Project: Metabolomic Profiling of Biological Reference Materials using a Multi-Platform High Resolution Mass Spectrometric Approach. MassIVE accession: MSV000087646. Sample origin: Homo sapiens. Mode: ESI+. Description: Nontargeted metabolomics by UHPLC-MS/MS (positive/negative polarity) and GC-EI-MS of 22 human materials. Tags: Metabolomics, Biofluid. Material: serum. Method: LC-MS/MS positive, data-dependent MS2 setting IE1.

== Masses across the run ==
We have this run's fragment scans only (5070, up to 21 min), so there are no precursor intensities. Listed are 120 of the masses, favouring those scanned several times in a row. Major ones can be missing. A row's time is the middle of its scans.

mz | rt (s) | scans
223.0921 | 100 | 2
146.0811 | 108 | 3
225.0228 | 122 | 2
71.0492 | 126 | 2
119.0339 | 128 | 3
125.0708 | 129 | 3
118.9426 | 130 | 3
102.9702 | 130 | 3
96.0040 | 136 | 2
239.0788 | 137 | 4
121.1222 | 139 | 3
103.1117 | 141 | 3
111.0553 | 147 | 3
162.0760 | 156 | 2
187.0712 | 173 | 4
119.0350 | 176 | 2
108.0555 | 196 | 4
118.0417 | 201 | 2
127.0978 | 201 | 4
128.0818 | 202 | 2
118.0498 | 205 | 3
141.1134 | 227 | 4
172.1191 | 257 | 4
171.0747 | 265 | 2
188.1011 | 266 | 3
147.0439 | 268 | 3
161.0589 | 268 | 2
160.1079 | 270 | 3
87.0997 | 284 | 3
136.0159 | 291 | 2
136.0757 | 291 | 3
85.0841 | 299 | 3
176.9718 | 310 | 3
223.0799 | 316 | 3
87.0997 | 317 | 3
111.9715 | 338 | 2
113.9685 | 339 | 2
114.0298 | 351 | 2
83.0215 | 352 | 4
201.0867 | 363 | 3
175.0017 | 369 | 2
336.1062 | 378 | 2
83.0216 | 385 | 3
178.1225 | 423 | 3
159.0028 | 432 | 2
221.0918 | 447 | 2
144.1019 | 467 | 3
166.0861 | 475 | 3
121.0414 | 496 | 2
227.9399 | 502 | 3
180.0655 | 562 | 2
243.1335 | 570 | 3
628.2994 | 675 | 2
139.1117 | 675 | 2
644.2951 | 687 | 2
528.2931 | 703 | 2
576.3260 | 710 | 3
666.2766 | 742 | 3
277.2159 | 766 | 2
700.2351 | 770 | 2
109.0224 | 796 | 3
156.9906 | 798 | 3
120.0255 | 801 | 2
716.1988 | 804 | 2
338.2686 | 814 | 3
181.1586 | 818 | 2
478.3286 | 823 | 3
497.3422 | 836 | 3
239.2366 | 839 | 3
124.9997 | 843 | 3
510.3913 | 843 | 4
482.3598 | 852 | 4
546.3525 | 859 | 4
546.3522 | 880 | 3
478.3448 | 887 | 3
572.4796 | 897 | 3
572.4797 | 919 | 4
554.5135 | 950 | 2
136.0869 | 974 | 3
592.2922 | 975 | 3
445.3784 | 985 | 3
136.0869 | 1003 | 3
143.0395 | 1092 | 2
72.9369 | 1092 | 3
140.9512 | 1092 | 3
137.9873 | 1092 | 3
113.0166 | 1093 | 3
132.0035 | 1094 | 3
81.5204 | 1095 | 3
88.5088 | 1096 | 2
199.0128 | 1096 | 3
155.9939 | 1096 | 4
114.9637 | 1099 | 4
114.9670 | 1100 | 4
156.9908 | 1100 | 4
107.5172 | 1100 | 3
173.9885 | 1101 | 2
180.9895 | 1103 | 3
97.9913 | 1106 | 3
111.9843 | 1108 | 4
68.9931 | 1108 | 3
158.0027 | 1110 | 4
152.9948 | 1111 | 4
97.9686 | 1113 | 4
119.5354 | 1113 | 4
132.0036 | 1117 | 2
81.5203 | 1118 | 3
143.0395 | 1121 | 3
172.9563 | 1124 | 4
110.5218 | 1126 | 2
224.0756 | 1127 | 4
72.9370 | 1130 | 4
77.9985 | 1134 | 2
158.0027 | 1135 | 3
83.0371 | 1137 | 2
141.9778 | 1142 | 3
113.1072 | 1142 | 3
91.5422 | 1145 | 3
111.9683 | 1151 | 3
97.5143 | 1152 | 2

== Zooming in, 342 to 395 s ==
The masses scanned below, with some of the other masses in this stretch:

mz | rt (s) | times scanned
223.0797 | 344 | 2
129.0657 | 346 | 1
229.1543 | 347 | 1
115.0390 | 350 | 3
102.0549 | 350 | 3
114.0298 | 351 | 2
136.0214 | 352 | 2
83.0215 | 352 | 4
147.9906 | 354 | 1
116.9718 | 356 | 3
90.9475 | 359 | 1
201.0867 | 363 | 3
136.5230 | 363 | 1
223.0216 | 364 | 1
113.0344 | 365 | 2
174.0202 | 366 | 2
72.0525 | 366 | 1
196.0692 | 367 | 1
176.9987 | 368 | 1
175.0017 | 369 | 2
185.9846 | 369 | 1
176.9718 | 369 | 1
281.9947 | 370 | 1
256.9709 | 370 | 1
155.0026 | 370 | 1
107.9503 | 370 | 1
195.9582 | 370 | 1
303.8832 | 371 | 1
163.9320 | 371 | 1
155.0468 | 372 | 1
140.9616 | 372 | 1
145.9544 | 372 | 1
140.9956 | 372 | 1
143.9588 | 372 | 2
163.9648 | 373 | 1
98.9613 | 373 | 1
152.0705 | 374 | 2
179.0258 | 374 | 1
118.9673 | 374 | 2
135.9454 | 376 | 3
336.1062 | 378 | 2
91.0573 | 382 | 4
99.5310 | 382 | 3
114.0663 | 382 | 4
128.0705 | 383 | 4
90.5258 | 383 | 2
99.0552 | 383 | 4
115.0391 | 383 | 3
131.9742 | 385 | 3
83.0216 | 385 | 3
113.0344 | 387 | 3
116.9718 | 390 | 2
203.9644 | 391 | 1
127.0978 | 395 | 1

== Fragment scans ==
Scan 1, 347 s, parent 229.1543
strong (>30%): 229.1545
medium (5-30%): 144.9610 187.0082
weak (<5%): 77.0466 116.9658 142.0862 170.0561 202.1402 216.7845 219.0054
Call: Small ions: 142.0862 C7H12NO2+.

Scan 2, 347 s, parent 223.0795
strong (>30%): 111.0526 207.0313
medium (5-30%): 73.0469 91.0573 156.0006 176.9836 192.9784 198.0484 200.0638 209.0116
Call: Likely siloxane background ion. Confidence 0.95.

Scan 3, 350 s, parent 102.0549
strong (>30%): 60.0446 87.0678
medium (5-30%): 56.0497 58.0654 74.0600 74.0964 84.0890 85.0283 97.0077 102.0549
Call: The ion is C4H8NO2+.

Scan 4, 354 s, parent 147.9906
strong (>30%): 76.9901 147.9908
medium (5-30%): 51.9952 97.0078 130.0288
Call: Ion C3H3ClN3O2+, likely [M+H]+ of C3H2ClN3O2; structure open. Confidence 0.83.

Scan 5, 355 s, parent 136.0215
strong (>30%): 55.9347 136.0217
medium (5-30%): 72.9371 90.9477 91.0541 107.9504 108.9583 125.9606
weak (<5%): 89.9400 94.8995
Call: Likely inorganic or metal-containing ion. Confidence 0.80.

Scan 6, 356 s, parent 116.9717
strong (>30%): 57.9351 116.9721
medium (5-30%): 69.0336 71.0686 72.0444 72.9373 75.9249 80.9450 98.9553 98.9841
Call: Likely inorganic or metal-containing ion. Confidence 0.80.

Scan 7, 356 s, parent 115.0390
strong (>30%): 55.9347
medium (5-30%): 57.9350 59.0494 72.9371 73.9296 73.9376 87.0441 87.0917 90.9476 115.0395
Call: The ion is C5H7O3+. A better scan would help confirm this. Much of the strong signal is not assigned to this ion.

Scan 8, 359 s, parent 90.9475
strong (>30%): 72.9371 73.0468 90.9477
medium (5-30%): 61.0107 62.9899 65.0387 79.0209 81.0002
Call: Losses from the precursor: H2O to 72.9371.

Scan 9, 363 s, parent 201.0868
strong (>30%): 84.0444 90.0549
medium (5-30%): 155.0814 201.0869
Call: The ion is C8H13N2O4+. Confidence 1.00. Likely class: Carboxylic acids and derivatives.
Assigned peaks:
- 201.0869 = C8H13N2O4+ precursor
- 155.0814 = C7H11N2O2+ (CH2O2 lost)
- 90.0549 = C3H8NO2+
- 84.0444 = C4H6NO+

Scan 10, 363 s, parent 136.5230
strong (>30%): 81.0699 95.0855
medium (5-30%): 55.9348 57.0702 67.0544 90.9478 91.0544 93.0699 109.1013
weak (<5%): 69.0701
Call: No annotation.

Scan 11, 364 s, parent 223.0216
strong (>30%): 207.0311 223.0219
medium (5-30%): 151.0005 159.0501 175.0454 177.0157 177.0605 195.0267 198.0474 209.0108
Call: Losses from the precursor: CO to 195.0267, CH2O2 to 177.0157.

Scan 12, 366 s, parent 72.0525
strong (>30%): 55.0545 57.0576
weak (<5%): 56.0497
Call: Ion formula probably C4H7O+. The selected precursor is its M+1 isotope peak.

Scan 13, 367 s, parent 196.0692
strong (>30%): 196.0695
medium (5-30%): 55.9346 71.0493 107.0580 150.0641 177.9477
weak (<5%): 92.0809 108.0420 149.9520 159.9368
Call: Ion formula probably C6H11N3NaO3+. Confidence 0.57.
Assigned peaks:
- 196.0695 = C6H11N3NaO3+ precursor
- 150.0641 = C5H9N3NaO+ (CH2O2 lost)
- 108.0420 = C4H7NNaO+ (C2H4N2O2 lost)
- 107.0580 = C4H8N2Na+ (C2H3NO3 lost)
- 71.0493 = C4H7O+

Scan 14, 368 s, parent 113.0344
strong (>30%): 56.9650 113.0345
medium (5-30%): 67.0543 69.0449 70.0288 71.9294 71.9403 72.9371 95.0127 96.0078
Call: Ion C4H5N2O2+, likely [M+H]+ of C4H4N2O2; structure open.

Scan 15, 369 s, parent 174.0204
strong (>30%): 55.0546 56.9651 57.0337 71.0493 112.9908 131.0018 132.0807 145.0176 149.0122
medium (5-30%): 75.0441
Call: Small ions: 75.0441 C3H7O2+, 71.0493 C4H7O+, 57.0337 C3H5O+, 55.0546 C4H7+.

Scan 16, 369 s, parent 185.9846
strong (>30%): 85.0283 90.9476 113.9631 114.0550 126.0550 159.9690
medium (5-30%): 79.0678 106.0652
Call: Likely iron adduct ion: FeC5H8NO3+. A better scan would help confirm this. Confidence 0.89.

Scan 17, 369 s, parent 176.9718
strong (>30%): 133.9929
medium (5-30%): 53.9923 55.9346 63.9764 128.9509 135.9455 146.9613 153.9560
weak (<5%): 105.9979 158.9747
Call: Likely inorganic or metal-containing ion. Confidence 0.80.

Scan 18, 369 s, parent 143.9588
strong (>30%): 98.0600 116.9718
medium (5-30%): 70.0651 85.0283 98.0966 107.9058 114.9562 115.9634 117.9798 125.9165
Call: Likely inorganic or metal-containing ion. Confidence 0.80.

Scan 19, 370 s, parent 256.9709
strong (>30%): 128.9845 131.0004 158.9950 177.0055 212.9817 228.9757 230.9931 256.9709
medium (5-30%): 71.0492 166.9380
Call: Losses from the precursor: CO to 228.9757, CO2 to 212.9817, H3PO4 to 158.9950.

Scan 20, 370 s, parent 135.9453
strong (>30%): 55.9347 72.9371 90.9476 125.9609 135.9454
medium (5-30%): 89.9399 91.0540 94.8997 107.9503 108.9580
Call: Likely inorganic or metal-containing ion. Confidence 0.80.

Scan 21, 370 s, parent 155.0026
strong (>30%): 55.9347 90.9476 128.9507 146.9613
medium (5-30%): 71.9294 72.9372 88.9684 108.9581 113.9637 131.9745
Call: Likely inorganic or metal-containing ion. Confidence 0.80.

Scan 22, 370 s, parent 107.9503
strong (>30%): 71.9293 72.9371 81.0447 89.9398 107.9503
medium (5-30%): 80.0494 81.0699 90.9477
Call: Likely inorganic or metal-containing ion. Confidence 0.80.

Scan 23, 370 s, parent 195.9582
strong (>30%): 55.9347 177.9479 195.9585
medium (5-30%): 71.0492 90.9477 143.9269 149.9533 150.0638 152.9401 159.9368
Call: Likely inorganic or metal-containing ion. Confidence 0.80.

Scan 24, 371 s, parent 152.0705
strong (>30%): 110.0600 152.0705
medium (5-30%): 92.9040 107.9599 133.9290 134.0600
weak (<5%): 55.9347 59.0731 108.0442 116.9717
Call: Ion C8H10NO2+, likely [M+H]+ of C8H9NO2; structure open. A better scan would help confirm this. Confidence 0.81.
Assigned peaks:
- 152.0705 = C8H10NO2+ precursor
- 134.0600 = C8H8NO+ (H2O lost)
- 110.0600 = C6H8NO+ (C2H2O lost)
- 108.0442 = C6H6NO+ (C2H4O lost)
Ranked candidates for C8H9NO2 [M+H]+:
- Acetaminophen, CC(=O)Nc1ccc(O)cc1 0.47
- not listed 0.53

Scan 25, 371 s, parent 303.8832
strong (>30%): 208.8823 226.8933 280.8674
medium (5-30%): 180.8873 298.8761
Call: Likely inorganic or metal-containing ion. Confidence 0.80.

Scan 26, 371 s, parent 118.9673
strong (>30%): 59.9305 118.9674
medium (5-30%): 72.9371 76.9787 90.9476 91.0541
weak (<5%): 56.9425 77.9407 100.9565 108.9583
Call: Likely inorganic or metal-containing ion. Confidence 0.80.

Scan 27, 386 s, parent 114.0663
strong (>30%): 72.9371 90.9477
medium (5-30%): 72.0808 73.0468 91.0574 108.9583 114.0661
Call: Ion formula probably C4H8N3O+. The call may need more than this one scan. Much of the strong signal is not assigned to this ion.

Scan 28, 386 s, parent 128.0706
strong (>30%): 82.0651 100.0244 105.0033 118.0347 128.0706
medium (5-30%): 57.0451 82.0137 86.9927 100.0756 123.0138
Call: Ion formula probably C6H10NO2+.

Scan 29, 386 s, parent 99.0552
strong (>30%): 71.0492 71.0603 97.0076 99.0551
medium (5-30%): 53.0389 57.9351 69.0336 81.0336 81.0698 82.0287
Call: The ion is C4H7N2O+.

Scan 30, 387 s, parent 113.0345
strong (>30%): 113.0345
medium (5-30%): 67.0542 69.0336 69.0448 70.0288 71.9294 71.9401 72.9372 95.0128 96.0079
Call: Ion C4H5N2O2+, likely [M+H]+ of C4H4N2O2; structure open.

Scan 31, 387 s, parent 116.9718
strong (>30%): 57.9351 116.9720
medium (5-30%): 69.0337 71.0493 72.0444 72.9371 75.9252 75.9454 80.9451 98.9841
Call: Likely inorganic or metal-containing ion. Confidence 0.80.

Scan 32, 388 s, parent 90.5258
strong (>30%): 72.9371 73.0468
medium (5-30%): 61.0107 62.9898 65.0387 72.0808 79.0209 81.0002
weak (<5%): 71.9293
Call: Not annotated.

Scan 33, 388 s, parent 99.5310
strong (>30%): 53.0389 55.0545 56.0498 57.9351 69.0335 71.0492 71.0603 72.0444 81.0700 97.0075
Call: Not annotated.

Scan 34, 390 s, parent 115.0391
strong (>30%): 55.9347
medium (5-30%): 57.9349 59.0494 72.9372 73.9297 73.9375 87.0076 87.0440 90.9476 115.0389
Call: The ion is C5H7O3+. A better scan would help confirm this. Much of the strong signal is not assigned to this ion.

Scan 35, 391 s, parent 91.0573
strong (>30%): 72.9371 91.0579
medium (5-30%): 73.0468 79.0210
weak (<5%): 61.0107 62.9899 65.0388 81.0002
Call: Losses from the precursor: H2O to 73.0468.

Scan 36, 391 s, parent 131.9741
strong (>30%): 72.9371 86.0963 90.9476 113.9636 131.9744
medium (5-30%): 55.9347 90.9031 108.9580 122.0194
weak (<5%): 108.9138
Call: Likely iron adduct ion: FeC2H6NO2+. Confidence 0.97.

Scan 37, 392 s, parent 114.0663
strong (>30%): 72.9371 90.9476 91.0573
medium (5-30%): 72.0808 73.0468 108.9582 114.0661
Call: Ion formula probably C4H8N3O+. The call may need more than this one scan. Much of the strong signal is not assigned to this ion.

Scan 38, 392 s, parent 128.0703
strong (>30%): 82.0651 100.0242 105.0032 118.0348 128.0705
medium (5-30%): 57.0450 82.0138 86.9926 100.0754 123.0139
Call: Ion formula probably C6H10NO2+.

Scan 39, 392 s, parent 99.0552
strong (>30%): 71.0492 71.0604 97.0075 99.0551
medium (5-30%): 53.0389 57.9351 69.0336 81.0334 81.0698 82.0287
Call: The ion is C4H7N2O+.

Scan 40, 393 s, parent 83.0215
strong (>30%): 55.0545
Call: Ion formula probably CH4N2NaO+.

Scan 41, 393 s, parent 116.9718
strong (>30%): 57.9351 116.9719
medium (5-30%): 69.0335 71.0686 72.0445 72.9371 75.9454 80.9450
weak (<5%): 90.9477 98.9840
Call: Likely inorganic or metal-containing ion. Confidence 0.80.

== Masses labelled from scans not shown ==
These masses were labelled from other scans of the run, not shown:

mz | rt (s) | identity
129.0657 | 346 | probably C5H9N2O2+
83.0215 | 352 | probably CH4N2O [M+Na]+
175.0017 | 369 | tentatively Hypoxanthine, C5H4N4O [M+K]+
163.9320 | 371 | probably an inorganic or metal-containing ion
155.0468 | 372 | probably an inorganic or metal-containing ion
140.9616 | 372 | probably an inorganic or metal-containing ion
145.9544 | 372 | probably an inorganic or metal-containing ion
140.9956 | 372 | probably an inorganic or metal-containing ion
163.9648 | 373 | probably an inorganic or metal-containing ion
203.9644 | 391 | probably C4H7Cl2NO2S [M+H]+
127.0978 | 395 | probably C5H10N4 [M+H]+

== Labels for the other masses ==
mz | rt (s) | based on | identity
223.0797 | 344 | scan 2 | probably a siloxane background ion
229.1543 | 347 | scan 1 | unknown
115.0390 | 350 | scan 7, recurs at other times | probably C5H7O3+ (the spectrum may be mixed) (perhaps background, or a peak's tail)
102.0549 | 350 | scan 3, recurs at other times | probably C4H8NO2+ (perhaps background, or a peak's tail)
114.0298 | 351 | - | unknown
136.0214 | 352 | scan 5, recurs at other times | probably an inorganic or metal-containing ion (perhaps background, or a peak's tail)
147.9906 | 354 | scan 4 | probably C3H2ClN3O2 [M+H]+
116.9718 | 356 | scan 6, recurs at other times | probably an inorganic or metal-containing ion (perhaps background, or a peak's tail)
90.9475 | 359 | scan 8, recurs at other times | unknown (perhaps background, or a peak's tail)
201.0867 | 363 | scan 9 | C8H13N2O4+
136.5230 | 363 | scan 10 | unknown
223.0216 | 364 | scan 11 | unknown
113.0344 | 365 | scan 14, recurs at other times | probably C4H4N2O2 [M+H]+ (perhaps background, or a peak's tail)
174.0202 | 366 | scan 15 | unknown
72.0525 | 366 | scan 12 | perhaps an isotope peak of C4H7O+
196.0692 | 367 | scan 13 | tentatively C6H11N3NaO3+
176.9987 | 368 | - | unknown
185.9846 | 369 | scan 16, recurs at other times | probably an iron adduct ion (perhaps background, or a peak's tail)
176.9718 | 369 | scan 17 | probably an inorganic or metal-containing ion
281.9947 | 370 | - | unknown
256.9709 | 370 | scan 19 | unknown
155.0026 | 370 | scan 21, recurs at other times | probably an inorganic or metal-containing ion (perhaps background, or a peak's tail)
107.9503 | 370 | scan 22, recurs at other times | probably an inorganic or metal-containing ion (perhaps background, or a peak's tail)
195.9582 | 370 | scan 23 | probably an inorganic or metal-containing ion
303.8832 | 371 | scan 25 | probably an inorganic or metal-containing ion
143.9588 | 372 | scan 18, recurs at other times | probably an inorganic or metal-containing ion (perhaps background, or a peak's tail)
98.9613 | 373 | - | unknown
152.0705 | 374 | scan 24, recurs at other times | probably C8H9NO2 [M+H]+ (perhaps background, or a peak's tail)
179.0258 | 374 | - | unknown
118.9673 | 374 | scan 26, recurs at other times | probably an inorganic or metal-containing ion (perhaps background, or a peak's tail)
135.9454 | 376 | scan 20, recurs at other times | probably an inorganic or metal-containing ion (perhaps background, or a peak's tail)
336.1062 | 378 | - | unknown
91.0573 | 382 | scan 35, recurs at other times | unknown (perhaps background, or a peak's tail)
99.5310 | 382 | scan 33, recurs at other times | unknown (perhaps background, or a peak's tail)
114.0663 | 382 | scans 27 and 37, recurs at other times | tentatively C4H8N3O+ (the spectrum may be mixed) (perhaps background, or a peak's tail)
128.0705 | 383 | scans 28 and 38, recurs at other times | tentatively C6H10NO2+ (perhaps background, or a peak's tail)
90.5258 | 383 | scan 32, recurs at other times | unknown (perhaps background, or a peak's tail)
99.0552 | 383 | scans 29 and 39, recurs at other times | probably C4H7N2O+ (perhaps background, or a peak's tail)
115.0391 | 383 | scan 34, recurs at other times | probably C5H7O3+ (the spectrum may be mixed) (perhaps background, or a peak's tail)
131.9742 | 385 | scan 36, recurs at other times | probably an iron adduct ion (perhaps background, or a peak's tail)
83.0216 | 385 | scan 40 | tentatively CH4N2NaO+
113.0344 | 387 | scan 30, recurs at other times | probably C4H4N2O2 [M+H]+ (perhaps background, or a peak's tail)
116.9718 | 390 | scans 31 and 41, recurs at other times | probably an inorganic or metal-containing ion (perhaps background, or a peak's tail)